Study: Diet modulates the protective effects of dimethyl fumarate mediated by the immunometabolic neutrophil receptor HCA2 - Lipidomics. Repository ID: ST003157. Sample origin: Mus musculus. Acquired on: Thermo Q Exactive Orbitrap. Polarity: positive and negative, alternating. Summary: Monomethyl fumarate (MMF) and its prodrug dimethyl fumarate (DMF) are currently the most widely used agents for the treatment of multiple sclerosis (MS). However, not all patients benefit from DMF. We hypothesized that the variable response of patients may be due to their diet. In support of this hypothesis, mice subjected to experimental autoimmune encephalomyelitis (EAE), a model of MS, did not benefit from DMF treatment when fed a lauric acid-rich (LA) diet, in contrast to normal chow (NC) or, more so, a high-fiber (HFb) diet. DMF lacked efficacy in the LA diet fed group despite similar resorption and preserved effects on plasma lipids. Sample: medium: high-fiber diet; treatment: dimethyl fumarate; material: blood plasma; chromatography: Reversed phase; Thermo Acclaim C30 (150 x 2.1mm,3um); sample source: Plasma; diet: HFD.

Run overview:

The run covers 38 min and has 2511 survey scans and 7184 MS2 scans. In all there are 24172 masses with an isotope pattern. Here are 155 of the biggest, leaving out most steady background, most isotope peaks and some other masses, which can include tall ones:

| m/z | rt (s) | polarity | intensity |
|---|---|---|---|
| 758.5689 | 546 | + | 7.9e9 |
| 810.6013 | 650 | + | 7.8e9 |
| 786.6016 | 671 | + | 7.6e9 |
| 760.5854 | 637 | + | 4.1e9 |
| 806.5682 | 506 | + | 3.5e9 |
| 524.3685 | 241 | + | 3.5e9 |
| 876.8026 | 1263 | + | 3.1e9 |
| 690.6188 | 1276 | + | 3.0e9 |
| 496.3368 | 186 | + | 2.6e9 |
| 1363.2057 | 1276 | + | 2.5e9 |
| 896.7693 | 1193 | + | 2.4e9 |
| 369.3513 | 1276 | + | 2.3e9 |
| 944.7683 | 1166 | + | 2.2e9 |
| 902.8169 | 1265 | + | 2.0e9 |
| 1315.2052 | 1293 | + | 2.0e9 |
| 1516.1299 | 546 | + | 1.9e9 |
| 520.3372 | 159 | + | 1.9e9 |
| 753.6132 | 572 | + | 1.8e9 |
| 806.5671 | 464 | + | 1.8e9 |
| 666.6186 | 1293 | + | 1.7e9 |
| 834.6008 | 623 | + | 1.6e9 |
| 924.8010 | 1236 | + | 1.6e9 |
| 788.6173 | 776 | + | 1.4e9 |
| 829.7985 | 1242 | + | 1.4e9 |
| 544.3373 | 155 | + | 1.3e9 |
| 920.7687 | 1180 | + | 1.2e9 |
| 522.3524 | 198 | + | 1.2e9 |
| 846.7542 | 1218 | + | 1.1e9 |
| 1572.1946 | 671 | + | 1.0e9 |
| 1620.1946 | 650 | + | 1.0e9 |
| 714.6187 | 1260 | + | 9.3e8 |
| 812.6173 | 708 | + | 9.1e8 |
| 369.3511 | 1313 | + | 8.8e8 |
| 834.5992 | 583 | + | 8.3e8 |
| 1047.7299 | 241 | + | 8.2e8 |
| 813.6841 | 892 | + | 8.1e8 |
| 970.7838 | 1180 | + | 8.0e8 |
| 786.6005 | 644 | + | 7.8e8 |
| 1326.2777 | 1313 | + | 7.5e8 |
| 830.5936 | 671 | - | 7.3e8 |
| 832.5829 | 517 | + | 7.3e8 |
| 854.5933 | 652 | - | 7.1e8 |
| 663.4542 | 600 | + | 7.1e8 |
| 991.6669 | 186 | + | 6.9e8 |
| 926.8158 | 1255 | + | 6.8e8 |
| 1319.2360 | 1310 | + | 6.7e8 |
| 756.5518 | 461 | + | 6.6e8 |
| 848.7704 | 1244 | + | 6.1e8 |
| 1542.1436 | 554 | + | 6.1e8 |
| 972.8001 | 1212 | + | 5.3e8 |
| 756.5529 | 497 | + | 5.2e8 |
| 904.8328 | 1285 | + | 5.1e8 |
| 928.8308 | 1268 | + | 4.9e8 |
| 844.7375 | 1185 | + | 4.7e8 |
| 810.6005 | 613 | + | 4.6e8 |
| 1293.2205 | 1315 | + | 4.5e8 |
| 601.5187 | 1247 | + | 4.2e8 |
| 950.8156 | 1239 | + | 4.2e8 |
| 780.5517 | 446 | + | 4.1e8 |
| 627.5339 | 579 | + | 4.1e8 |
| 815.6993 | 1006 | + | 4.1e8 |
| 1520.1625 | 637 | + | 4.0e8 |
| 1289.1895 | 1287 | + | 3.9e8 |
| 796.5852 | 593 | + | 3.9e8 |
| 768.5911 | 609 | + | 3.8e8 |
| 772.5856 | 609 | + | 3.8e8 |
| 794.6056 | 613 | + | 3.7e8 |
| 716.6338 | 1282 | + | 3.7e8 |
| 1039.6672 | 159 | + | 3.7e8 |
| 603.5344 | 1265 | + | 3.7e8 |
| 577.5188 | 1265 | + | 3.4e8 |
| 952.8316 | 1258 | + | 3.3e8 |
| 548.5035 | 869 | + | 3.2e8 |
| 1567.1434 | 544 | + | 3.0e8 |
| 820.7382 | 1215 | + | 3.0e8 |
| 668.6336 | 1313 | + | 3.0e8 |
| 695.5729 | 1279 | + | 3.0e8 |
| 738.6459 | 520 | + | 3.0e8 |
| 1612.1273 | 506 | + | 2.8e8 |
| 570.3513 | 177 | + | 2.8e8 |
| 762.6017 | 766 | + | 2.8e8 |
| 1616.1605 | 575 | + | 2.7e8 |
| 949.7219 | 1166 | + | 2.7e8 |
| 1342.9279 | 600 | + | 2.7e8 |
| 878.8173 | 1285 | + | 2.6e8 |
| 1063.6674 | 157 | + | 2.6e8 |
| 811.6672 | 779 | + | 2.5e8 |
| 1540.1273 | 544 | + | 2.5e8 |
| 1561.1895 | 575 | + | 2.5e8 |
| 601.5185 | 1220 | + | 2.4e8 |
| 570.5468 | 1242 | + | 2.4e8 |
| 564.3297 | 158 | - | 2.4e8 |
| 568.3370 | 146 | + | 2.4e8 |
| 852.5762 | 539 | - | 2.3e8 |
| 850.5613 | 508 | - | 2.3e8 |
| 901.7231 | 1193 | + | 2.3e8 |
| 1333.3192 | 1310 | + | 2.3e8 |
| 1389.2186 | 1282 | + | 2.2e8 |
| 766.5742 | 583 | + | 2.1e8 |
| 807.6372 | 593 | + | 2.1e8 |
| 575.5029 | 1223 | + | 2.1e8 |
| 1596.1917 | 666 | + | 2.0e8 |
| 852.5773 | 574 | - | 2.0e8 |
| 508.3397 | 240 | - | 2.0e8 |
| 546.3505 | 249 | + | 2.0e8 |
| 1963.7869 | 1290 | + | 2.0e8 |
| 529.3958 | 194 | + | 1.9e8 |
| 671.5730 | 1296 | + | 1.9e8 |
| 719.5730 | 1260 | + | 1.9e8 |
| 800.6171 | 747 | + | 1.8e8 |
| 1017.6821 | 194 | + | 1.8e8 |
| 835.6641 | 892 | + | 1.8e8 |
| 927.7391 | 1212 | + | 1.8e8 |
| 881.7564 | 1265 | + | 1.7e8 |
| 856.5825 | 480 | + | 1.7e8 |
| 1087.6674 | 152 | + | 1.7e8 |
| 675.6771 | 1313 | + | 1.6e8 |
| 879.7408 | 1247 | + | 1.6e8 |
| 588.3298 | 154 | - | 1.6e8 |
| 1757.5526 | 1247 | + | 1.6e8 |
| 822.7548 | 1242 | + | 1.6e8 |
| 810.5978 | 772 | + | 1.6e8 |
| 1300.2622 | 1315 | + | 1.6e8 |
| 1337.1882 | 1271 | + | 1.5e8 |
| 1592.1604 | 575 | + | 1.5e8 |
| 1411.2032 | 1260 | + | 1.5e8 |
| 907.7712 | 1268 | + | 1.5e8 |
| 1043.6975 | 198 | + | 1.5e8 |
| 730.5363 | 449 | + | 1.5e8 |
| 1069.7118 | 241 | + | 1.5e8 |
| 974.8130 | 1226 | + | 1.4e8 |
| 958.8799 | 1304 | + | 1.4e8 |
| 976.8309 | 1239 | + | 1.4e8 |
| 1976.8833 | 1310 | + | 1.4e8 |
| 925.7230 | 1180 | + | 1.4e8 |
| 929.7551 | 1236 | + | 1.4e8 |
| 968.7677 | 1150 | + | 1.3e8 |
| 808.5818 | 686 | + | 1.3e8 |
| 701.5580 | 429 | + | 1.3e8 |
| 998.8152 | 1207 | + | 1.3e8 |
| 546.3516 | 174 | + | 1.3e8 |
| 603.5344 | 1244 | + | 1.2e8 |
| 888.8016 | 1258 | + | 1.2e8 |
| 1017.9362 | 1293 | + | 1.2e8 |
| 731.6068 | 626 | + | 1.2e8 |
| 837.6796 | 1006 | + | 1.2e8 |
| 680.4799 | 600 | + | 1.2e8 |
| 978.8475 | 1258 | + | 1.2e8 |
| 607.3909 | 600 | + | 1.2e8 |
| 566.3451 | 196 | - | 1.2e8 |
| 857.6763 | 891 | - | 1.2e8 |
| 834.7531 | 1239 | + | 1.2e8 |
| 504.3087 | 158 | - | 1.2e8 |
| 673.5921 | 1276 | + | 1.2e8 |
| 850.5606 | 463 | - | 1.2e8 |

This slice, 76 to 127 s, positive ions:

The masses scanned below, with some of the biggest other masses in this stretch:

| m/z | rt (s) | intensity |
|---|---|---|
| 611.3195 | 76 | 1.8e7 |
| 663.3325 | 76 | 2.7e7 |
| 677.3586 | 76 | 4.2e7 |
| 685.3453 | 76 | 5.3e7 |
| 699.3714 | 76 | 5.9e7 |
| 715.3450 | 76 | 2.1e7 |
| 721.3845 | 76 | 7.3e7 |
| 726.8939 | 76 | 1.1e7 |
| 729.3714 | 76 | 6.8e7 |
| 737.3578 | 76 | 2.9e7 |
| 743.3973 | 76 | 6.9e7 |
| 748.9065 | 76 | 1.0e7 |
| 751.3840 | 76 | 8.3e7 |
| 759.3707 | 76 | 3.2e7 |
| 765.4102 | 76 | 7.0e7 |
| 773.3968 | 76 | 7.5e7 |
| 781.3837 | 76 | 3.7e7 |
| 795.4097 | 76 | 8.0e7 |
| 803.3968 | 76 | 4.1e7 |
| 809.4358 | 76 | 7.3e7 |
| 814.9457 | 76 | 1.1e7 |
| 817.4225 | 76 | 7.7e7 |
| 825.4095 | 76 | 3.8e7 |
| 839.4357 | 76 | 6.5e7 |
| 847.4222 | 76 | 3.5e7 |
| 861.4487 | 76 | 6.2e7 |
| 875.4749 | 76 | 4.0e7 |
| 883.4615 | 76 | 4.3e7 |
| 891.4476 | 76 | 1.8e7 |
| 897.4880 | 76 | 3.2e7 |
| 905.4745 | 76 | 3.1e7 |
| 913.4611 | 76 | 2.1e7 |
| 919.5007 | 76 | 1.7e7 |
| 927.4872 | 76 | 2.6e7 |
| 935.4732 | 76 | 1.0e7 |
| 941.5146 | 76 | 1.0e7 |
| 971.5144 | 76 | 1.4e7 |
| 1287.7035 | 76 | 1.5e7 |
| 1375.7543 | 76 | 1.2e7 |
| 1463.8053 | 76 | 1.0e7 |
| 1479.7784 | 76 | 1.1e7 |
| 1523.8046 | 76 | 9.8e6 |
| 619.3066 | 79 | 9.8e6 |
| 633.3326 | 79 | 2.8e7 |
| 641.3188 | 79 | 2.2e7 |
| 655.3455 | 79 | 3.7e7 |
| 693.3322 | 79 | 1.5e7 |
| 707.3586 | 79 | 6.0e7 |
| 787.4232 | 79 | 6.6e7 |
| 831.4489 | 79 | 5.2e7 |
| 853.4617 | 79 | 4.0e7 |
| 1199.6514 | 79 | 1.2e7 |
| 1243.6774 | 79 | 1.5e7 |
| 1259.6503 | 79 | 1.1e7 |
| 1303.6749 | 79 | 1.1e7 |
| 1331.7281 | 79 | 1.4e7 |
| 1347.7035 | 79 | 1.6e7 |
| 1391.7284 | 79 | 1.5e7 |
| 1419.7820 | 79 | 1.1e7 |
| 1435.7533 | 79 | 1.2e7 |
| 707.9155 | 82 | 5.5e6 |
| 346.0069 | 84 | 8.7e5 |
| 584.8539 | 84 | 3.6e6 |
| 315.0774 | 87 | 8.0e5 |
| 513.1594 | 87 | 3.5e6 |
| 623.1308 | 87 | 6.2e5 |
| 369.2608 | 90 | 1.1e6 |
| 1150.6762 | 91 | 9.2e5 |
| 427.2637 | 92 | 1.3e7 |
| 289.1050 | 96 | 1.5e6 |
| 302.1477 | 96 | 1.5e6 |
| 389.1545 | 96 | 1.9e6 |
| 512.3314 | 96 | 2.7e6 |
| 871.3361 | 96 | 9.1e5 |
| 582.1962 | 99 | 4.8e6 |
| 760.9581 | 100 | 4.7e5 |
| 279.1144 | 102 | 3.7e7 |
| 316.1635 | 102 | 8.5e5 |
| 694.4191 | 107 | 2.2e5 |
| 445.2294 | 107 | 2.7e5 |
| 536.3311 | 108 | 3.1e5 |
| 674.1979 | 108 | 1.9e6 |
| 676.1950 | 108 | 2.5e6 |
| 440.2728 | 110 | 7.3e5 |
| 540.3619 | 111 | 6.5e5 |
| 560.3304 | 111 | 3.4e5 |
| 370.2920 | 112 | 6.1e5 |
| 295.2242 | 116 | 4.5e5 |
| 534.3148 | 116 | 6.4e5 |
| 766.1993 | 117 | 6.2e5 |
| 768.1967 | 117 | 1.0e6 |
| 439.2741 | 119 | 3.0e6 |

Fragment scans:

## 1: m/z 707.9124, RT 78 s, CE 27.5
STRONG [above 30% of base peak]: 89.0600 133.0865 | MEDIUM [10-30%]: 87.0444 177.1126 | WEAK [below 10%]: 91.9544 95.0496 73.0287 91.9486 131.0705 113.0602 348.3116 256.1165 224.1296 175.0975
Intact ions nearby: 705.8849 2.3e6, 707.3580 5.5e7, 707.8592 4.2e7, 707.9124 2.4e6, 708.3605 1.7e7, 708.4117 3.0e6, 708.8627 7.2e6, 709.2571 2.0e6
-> Low-mass fragments fit 89.0600 C4H9O2+, 87.0444 C4H7O2+, 73.0287 C3H5O2+. Often a marker: 89.0600 (polyethylene glycol unit); isomers are possible. The spectrum may be mixed.

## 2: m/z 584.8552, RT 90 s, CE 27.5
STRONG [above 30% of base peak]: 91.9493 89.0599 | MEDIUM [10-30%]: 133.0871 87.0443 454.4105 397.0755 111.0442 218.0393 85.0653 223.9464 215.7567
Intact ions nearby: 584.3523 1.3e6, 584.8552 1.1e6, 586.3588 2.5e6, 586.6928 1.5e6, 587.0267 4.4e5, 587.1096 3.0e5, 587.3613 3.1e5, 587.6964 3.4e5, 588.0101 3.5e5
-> Low-mass fragments fit 133.0871 C6H13O3+, 89.0599 C4H9O2+, 87.0443 C4H7O2+. Often a marker: 133.0871 (polyethylene glycol unit), 89.0599 (polyethylene glycol unit); isomers are possible.

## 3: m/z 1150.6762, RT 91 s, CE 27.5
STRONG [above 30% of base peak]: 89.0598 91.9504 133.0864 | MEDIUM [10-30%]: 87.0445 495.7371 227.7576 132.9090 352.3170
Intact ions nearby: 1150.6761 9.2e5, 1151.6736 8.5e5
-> Low-mass fragments fit 89.0598 C4H9O2+, 87.0445 C4H7O2+. Often a marker: 89.0598 (polyethylene glycol unit); isomers are possible.

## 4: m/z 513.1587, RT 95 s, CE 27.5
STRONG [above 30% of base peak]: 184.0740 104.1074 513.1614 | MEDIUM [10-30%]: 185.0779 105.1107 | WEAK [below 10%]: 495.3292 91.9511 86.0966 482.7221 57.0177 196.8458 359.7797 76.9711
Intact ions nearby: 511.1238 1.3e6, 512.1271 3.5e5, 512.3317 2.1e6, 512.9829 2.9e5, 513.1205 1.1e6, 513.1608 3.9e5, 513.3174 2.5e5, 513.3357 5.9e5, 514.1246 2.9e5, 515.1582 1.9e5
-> Low-mass fragments fit 104.1074 C5H14NO+, 86.0966 C5H12N+. Often a marker: 104.1074 (choline); isomers are possible. The spectrum may be mixed.

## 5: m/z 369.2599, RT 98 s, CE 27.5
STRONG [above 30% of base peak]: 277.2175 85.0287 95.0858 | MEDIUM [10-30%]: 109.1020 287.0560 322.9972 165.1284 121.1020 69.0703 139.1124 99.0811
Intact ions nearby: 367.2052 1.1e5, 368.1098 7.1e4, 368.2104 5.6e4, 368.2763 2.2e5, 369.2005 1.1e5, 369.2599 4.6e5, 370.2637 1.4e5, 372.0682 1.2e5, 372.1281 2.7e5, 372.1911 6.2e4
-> Low-mass fragments fit 121.1020 C9H13+, 109.1020 C8H13+, 95.0858 C7H11+, 85.0287 C4H5O2+, 69.0703 C5H9+.

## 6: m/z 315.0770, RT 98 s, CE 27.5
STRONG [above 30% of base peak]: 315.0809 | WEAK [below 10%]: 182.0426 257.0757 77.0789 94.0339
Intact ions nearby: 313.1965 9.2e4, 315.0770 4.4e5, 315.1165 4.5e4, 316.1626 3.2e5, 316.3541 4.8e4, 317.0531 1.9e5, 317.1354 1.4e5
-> Likely EDTA, O=C(O)CN(CCN(CC(=O)O)CC(=O)O)CC(=O)O (C10H16N2O8, [M+Na]+). Likely class: Carboxylic acids and derivatives. A better scan would help confirm this.
Fragment ions:
315.0809 C10H16N2NaO8+ precursor
182.0426 C6H9NNaO4+ (loss of C4H7NO4)
Structure candidates for C10H16N2O8 [M+Na]+, most likely first:
EDTA, O=C(O)CN(CCN(CC(=O)O)CC(=O)O)CC(=O)O (0.73)
something else (0.27)

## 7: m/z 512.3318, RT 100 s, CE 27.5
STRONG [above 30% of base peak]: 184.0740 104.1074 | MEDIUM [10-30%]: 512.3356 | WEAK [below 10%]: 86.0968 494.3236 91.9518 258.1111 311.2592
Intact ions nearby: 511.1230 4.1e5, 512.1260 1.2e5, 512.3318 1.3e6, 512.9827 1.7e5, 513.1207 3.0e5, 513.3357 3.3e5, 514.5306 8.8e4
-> Tentatively the lipid LPC 16:0;O (C24H50NO8P, [M+H]+). Another ion of the same compound would help confirm this.
Fragment ions:
512.3356 C24H51NO8P+ precursor
494.3236 C24H49NO7P+ (loss of H2O)
184.0740 C5H15NO4P+
104.1074 C5H14NO+
86.0968 C5H12N+

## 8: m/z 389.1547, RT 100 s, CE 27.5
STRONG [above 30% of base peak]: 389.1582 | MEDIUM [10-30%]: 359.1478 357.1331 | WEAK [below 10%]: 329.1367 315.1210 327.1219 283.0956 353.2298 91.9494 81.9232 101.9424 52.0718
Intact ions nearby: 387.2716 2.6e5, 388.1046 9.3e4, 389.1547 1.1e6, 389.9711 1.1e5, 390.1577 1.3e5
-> Best ion formula, uncertain: C19H26NaO7+.
Fragment ions:
389.1582 C19H26NaO7+ precursor
359.1478 C18H24NaO6+ (loss of CH2O)
357.1331 C18H22NaO6+ (loss of CH4O)
329.1367 C17H22NaO5+ (loss of C2H4O2)
315.1210 C16H20NaO5+ (loss of C3H6O2)

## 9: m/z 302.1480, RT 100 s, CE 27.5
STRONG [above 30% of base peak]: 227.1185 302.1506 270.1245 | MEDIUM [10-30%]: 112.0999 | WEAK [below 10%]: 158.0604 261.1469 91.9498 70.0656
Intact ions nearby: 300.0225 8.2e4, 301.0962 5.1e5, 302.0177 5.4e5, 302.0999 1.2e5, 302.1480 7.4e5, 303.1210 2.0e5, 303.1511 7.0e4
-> Best ion formula, uncertain: C16H20N3O3+.
Fragment ions:
302.1506 C16H20N3O3+ precursor
270.1245 C15H16N3O2+ (loss of CH4O)
227.1185 C14H15N2O+ (loss of C2H5NO2)
158.0604 C10H8NO+ (loss of C6H12N2O2)

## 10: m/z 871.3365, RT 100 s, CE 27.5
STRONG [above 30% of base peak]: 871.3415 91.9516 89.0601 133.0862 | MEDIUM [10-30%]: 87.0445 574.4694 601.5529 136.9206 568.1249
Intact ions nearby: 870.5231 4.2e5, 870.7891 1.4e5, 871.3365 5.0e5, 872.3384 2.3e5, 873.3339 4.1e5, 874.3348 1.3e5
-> Low-mass fragments fit 89.0601 C4H9O2+, 87.0445 C4H7O2+. Often a marker: 89.0601 (polyethylene glycol unit); isomers are possible.

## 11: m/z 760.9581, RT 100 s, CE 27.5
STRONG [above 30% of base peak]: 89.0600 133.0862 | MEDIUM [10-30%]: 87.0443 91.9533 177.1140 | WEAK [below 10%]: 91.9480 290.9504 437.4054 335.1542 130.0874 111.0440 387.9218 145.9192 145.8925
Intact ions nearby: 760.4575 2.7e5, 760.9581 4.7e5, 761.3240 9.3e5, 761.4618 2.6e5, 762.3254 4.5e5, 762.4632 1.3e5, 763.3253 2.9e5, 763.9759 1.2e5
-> Low-mass fragments fit 130.0874 C6H12NO2+, 89.0600 C4H9O2+, 87.0443 C4H7O2+. Often a marker: 89.0600 (polyethylene glycol unit); isomers are possible. The spectrum may be mixed.

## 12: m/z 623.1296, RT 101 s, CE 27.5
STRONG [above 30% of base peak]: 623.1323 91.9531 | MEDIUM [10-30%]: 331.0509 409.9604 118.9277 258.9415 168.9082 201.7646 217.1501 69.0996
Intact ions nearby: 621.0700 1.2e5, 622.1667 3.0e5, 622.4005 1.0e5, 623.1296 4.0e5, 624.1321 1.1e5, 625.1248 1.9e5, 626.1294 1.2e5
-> Likely inorganic or metal-containing ion.

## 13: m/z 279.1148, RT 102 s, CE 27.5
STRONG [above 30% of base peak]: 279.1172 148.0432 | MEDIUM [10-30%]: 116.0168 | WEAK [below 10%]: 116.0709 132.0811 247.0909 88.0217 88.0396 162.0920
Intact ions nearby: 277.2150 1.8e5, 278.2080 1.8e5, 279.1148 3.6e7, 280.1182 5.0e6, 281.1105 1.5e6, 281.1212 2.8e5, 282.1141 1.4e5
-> Best ion formula, uncertain: C14H19N2O2S+.
Fragment ions:
279.1172 C14H19N2O2S+ precursor
247.0909 C13H15N2OS+ (loss of CH4O)
148.0432 C5H10NO2S+ (loss of C9H9N)
132.0811 C9H10N+ (loss of C5H9NO2S)
116.0709 C5H10NO2+ (loss of C9H9NS)
116.0168 C4H6NOS+ (loss of C10H13NO)
88.0217 C3H6NS+ (loss of C11H13NO2)

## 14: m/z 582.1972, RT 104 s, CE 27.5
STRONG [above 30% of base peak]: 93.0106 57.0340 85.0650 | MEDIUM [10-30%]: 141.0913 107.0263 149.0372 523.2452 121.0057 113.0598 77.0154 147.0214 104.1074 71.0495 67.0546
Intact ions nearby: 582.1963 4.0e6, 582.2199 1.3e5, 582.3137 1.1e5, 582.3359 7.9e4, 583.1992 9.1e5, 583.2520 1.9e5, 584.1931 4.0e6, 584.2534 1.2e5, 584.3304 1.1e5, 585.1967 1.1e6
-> Low-mass fragments fit 104.1074 C5H14NO+, 67.0546 C5H7+, 57.0340 C3H5O+.

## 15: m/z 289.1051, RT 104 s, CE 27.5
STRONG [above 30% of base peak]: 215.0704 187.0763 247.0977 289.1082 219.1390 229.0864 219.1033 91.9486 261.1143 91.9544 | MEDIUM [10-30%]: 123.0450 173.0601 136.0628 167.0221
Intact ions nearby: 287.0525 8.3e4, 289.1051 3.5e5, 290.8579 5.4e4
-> Best ion formula, uncertain: C16H17O5+.
Fragment ions:
289.1082 C16H17O5+ precursor
261.1143 C15H17O4+ (loss of CO)
247.0977 C14H15O4+ (loss of C2H2O)
229.0864 C14H13O3+ (loss of C2H4O2)
219.1033 C13H15O3+ (loss of C3H2O2)
215.0704 C13H11O3+ (loss of C3H6O2)
187.0763 C12H11O2+ (loss of C4H6O3)
173.0601 C11H9O2+ (loss of C5H8O3)
123.0450 C7H7O2+ (loss of C9H10O3)

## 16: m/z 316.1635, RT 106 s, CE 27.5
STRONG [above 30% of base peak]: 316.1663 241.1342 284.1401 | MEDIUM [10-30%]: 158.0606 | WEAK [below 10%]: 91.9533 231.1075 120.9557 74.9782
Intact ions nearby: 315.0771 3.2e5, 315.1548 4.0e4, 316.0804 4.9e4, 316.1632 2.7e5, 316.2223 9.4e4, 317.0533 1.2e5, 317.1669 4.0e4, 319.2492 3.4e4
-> Formula candidates: C17H22N3O3+, score 0.12.

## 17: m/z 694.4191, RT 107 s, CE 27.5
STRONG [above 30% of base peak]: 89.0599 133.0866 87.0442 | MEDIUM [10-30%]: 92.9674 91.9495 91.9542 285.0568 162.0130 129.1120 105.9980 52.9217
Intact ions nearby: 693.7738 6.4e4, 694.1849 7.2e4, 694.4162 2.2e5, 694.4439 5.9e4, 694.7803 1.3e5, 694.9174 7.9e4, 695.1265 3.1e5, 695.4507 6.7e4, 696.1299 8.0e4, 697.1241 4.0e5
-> Low-mass fragments fit 89.0599 C4H9O2+, 87.0442 C4H7O2+. Often a marker: 89.0599 (polyethylene glycol unit); isomers are possible. The spectrum may be mixed.

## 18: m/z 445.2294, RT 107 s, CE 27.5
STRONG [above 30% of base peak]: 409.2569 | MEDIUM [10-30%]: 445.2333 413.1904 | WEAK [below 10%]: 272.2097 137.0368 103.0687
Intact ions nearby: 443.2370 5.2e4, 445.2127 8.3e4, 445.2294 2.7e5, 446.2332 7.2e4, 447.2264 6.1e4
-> Best ion formula, uncertain: C20H39NaO7P+. Another ion of the same compound would help confirm this. Much of the strong signal is not assigned to this ion.

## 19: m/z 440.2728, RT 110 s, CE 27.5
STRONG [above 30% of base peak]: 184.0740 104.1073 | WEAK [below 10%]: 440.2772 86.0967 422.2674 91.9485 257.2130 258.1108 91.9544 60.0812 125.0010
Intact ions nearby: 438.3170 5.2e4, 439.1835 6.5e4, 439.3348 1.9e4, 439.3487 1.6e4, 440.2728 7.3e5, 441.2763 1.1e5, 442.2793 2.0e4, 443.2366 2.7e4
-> Ion formula C20H43NO7P+; adduct and structure open. Likely class: Glycerophospholipids.
Fragment ions:
440.2772 C20H43NO7P+ precursor
422.2674 C20H41NO6P+ (loss of H2O)
184.0740 C5H15NO4P+
104.1073 C5H14NO+
86.0967 C5H12N+

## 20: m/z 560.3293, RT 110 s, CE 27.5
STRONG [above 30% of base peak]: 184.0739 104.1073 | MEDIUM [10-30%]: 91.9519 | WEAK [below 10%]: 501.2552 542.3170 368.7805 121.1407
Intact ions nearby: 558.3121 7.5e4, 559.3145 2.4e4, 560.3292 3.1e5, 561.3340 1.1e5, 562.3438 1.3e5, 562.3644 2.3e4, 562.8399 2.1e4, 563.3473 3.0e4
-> Best ion formula, uncertain: C26H52NNaO8P+. Another ion of the same compound would help confirm this.
Fragment ions:
104.1073 C5H14NO+

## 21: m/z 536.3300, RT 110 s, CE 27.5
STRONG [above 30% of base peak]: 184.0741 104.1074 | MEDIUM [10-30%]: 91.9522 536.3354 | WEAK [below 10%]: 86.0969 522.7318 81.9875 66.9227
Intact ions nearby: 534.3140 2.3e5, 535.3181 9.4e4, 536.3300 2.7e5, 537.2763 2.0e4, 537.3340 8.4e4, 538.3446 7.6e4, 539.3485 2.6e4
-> Tentatively the lipid LPC 18:2;O (C26H50NO8P, [M+H]+).
Fragment ions:
536.3354 C26H51NO8P+ precursor
184.0741 C5H15NO4P+
104.1074 C5H14NO+
86.0969 C5H12N+

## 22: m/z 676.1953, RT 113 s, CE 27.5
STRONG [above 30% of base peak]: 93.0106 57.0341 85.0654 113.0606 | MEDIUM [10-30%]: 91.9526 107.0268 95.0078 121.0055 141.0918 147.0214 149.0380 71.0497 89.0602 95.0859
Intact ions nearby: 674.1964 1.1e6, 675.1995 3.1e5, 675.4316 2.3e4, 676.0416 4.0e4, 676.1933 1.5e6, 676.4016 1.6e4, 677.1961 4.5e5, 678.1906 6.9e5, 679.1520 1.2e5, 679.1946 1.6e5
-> Low-mass fragments fit 95.0859 C7H11+, 89.0602 C4H9O2+, 57.0341 C3H5O+.

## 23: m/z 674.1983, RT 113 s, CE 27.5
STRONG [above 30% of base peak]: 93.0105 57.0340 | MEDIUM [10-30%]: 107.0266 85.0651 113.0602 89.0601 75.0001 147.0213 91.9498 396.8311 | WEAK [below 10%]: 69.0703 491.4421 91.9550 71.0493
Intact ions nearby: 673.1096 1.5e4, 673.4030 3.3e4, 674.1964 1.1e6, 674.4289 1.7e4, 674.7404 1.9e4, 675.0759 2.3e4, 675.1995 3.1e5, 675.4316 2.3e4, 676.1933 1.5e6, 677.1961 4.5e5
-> Low-mass fragments fit 89.0601 C4H9O2+, 69.0703 C5H9+, 57.0340 C3H5O+.

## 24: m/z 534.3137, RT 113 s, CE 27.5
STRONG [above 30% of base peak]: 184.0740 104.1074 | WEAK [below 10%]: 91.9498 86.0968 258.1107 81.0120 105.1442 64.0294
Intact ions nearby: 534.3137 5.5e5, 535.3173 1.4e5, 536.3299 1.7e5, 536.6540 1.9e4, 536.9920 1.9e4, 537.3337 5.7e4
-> Likely the lipid PC 18:2 (C26H48NO8P, [M+H]+).
Fragment ions:
184.0740 C5H15NO4P+
104.1074 C5H14NO+
86.0968 C5H12N+

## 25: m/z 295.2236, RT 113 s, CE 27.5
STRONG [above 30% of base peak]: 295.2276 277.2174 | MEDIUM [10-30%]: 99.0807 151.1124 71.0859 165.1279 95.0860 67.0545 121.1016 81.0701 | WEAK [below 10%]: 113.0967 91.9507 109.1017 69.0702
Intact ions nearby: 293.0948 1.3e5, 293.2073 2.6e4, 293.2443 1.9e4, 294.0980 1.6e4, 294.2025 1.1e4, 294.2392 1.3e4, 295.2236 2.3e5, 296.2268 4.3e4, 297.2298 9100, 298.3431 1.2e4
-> Low-mass fragments fit 95.0860 C7H11+, 81.0701 C6H9+, 71.0859 C5H11+, 69.0702 C5H9+, 67.0545 C5H7+.

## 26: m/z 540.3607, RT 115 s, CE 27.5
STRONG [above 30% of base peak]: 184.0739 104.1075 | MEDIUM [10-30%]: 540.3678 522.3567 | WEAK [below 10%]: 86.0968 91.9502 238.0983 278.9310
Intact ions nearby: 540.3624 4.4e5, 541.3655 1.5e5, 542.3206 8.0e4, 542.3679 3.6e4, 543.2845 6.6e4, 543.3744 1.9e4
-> Tentatively the lipid LPC 18:0;O (C26H54NO8P, [M+H]+).
Fragment ions:
540.3678 C26H55NO8P+ precursor
522.3567 C26H53NO7P+ (loss of H2O)
184.0739 C5H15NO4P+
104.1075 C5H14NO+
86.0968 C5H12N+

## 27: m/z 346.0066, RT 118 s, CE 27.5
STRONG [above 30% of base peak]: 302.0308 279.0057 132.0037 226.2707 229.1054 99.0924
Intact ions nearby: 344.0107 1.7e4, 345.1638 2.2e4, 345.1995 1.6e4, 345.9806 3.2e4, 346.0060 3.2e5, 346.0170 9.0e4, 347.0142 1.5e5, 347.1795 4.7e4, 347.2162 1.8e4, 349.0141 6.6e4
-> Likely inorganic or metal-containing ion. A better scan would help confirm this.

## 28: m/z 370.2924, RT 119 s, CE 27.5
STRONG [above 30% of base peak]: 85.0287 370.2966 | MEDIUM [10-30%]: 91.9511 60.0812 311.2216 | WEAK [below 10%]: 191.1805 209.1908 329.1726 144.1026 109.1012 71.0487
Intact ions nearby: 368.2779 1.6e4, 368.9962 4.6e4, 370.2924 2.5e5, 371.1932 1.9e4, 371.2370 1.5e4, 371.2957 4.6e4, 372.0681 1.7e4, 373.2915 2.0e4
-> Likely formula C21H40NO4 ([M]+, ion C21H40NO4+). Likely class: Fatty Acyls.
Fragment ions:
370.2966 C21H40NO4+ precursor
311.2216 C18H31O4+ (loss of C3H9N)
209.1908 C14H25O+ (loss of C7H15NO3)
191.1805 C14H23+ (loss of C7H17NO4)
85.0287 C4H5O2+
60.0812 C3H10N+

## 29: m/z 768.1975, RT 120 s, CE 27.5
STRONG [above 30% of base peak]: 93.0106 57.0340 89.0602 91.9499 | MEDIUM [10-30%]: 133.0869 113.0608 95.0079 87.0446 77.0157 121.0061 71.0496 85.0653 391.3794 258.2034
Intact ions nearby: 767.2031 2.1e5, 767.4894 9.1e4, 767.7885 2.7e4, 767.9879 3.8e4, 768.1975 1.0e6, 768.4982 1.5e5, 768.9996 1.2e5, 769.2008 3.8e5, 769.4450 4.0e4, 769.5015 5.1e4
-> Low-mass fragments fit 113.0608 C6H9O2+, 89.0602 C4H9O2+, 87.0446 C4H7O2+, 57.0340 C3H5O+. Often a marker: 89.0602 (polyethylene glycol unit); isomers are possible.

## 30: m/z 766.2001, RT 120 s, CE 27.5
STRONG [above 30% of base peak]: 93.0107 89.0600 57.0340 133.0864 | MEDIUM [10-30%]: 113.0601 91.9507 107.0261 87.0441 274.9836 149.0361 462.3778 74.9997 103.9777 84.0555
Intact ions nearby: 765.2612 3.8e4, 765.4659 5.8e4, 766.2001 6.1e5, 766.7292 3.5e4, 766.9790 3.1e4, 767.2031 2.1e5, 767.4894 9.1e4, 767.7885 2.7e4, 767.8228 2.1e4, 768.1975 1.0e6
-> Low-mass fragments fit 89.0600 C4H9O2+, 87.0441 C4H7O2+, 57.0340 C3H5O+. Often a marker: 89.0600 (polyethylene glycol unit); isomers are possible.

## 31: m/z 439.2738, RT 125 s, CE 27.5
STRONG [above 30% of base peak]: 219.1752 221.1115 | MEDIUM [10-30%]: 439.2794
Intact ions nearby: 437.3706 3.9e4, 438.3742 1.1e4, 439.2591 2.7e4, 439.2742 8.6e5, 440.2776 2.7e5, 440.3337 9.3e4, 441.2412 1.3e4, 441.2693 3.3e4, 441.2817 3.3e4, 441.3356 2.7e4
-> Formula candidates: C22H39N4O3S+, score 0.17.

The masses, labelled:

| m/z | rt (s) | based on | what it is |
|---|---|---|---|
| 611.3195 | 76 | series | probably a PEG-type polymer or detergent, one of a series 44.026 Da apart in neutral mass |
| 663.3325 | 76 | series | probably a PEG-type polymer or detergent, one of a series 44.026 Da apart in neutral mass |
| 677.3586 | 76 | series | probably a PEG-type polymer or detergent, one of a series 44.026 Da apart in neutral mass |
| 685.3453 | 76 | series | probably a PEG-type polymer or detergent, one of a series 44.026 Da apart in neutral mass |
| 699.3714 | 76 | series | probably a PEG-type polymer or detergent, one of a series 44.026 Da apart in neutral mass |
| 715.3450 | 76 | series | probably a PEG-type polymer or detergent, one of a series 44.026 Da apart in neutral mass |
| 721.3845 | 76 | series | probably a PEG-type polymer or detergent, one of a series 44.026 Da apart in neutral mass |
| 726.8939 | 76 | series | probably a PEG-type polymer or detergent, one of a series 44.026 Da apart in neutral mass |
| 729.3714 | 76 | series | probably a PEG-type polymer or detergent, one of a series 44.026 Da apart in neutral mass |
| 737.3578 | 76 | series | probably a PEG-type polymer or detergent, one of a series 44.026 Da apart in neutral mass |
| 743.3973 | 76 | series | probably a PEG-type polymer or detergent, one of a series 44.026 Da apart in neutral mass |
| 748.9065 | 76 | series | probably a PEG-type polymer or detergent, one of a series 44.026 Da apart in neutral mass |
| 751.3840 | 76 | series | probably a PEG-type polymer or detergent, one of a series 44.026 Da apart in neutral mass |
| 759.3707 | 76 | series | probably a PEG-type polymer or detergent, one of a series 44.026 Da apart in neutral mass |
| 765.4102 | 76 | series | probably a PEG-type polymer or detergent, one of a series 44.026 Da apart in neutral mass |
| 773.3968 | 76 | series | probably a PEG-type polymer or detergent, one of a series 44.026 Da apart in neutral mass |
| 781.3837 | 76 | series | probably a PEG-type polymer or detergent, one of a series 44.026 Da apart in neutral mass |
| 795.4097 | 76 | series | probably a PEG-type polymer or detergent, one of a series 44.026 Da apart in neutral mass |
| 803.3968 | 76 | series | probably a PEG-type polymer or detergent, one of a series 44.026 Da apart in neutral mass |
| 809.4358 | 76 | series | probably a PEG-type polymer or detergent, one of a series 44.026 Da apart in neutral mass |
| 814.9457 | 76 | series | probably a PEG-type polymer or detergent, one of a series 44.026 Da apart in neutral mass |
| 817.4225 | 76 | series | probably a PEG-type polymer or detergent, one of a series 44.026 Da apart in neutral mass |
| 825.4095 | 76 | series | probably a PEG-type polymer or detergent, one of a series 44.026 Da apart in neutral mass |
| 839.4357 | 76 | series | probably a PEG-type polymer or detergent, one of a series 44.026 Da apart in neutral mass |
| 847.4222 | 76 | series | probably a PEG-type polymer or detergent, one of a series 44.026 Da apart in neutral mass |
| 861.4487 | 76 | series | probably a PEG-type polymer or detergent, one of a series 44.026 Da apart in neutral mass |
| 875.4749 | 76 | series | probably a PEG-type polymer or detergent, one of a series 44.026 Da apart in neutral mass |
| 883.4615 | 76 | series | probably a PEG-type polymer or detergent, one of a series 44.026 Da apart in neutral mass |
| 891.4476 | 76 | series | probably a PEG-type polymer or detergent, one of a series 44.026 Da apart in neutral mass |
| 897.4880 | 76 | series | probably a PEG-type polymer or detergent, one of a series 44.026 Da apart in neutral mass |
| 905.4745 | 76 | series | probably a PEG-type polymer or detergent, one of a series 44.026 Da apart in neutral mass |
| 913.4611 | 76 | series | probably a PEG-type polymer or detergent, one of a series 44.026 Da apart in neutral mass |
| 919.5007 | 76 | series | probably a PEG-type polymer or detergent, one of a series 44.026 Da apart in neutral mass |
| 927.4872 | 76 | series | probably a PEG-type polymer or detergent, one of a series 44.026 Da apart in neutral mass |
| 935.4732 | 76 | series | probably a PEG-type polymer or detergent, one of a series 44.026 Da apart in neutral mass |
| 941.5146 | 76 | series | probably a PEG-type polymer or detergent, one of a series 44.026 Da apart in neutral mass |
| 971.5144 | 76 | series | probably a PEG-type polymer or detergent, one of a series 44.026 Da apart in neutral mass |
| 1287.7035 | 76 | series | probably a PEG-type polymer or detergent, one of a series 44.026 Da apart in neutral mass |
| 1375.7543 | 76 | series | probably a PEG-type polymer or detergent, one of a series 44.026 Da apart in neutral mass |
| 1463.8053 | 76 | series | probably a PEG-type polymer or detergent, one of a series 44.026 Da apart in neutral mass |
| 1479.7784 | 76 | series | probably a PEG-type polymer or detergent, one of a series 44.026 Da apart in neutral mass |
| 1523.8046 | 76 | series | probably a PEG-type polymer or detergent, one of a series 44.026 Da apart in neutral mass |
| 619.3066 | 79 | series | probably a PEG-type polymer or detergent, one of a series 44.026 Da apart in neutral mass |
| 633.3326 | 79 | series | probably a PEG-type polymer or detergent, one of a series 44.026 Da apart in neutral mass |
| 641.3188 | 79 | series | probably a PEG-type polymer or detergent, one of a series 44.026 Da apart in neutral mass |
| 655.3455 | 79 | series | probably a PEG-type polymer or detergent, one of a series 44.026 Da apart in neutral mass |
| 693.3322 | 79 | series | probably a PEG-type polymer or detergent, one of a series 44.026 Da apart in neutral mass |
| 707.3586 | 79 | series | probably a PEG-type polymer or detergent, one of a series 44.026 Da apart in neutral mass |
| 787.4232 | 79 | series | probably a PEG-type polymer or detergent, one of a series 44.026 Da apart in neutral mass |
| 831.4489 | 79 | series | probably a PEG-type polymer or detergent, one of a series 44.026 Da apart in neutral mass |
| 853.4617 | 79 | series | probably a PEG-type polymer or detergent, one of a series 44.026 Da apart in neutral mass |
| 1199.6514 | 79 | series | probably a PEG-type polymer or detergent, one of a series 44.026 Da apart in neutral mass |
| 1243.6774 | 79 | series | probably a PEG-type polymer or detergent, one of a series 44.026 Da apart in neutral mass |
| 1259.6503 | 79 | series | probably a PEG-type polymer or detergent, one of a series 44.026 Da apart in neutral mass |
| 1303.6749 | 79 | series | probably a PEG-type polymer or detergent, one of a series 44.026 Da apart in neutral mass |
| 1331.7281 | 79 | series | probably a PEG-type polymer or detergent, one of a series 44.026 Da apart in neutral mass |
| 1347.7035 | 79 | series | probably a PEG-type polymer or detergent, one of a series 44.026 Da apart in neutral mass |
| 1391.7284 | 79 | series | probably a PEG-type polymer or detergent, one of a series 44.026 Da apart in neutral mass |
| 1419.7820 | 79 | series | probably a PEG-type polymer or detergent, one of a series 44.026 Da apart in neutral mass |
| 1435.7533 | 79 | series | probably a PEG-type polymer or detergent, one of a series 44.026 Da apart in neutral mass |
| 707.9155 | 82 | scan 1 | no label |
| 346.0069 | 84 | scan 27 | probably an inorganic or metal-containing ion |
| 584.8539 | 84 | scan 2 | no label |
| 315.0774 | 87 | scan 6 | likely EDTA, C10H16N2O8 [M+Na]+, usually a lab contaminant |
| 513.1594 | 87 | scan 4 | no label |
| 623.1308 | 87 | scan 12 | probably an inorganic or metal-containing ion |
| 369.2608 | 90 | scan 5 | no label |
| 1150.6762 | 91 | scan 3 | no label |
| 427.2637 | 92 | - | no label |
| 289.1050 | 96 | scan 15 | tentatively C16H17O5+ |
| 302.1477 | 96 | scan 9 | tentatively C16H20N3O3+ |
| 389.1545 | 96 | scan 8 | tentatively C19H26NaO7+ |
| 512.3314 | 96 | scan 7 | tentatively LPC 16:0;O, C24H50NO8P [M+H]+ |
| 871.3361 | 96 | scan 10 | no label |
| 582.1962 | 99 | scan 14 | no label |
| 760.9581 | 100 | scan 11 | no label |
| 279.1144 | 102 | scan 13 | tentatively C14H19N2O2S+ |
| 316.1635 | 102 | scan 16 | no label |
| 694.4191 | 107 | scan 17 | no label |
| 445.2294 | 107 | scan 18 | tentatively C20H39NaO7P+ (the spectrum may be mixed) |
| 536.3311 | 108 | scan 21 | tentatively LPC 18:2;O, C26H50NO8P [M+H]+ |
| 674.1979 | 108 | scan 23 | no label |
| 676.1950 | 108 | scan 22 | no label |
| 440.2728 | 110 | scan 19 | C20H43NO7P+ |
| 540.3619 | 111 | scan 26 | tentatively LPC 18:0;O, C26H54NO8P [M+H]+ |
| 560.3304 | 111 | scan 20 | tentatively C26H52NNaO8P+ |
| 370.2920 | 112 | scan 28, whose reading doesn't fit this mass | no label |
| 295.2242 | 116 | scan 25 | no label |
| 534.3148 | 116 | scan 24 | likely PC 18:2, C26H48NO8P [M+H]+ |
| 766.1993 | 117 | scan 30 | no label |
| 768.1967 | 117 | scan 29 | no label |
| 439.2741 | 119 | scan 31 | no label |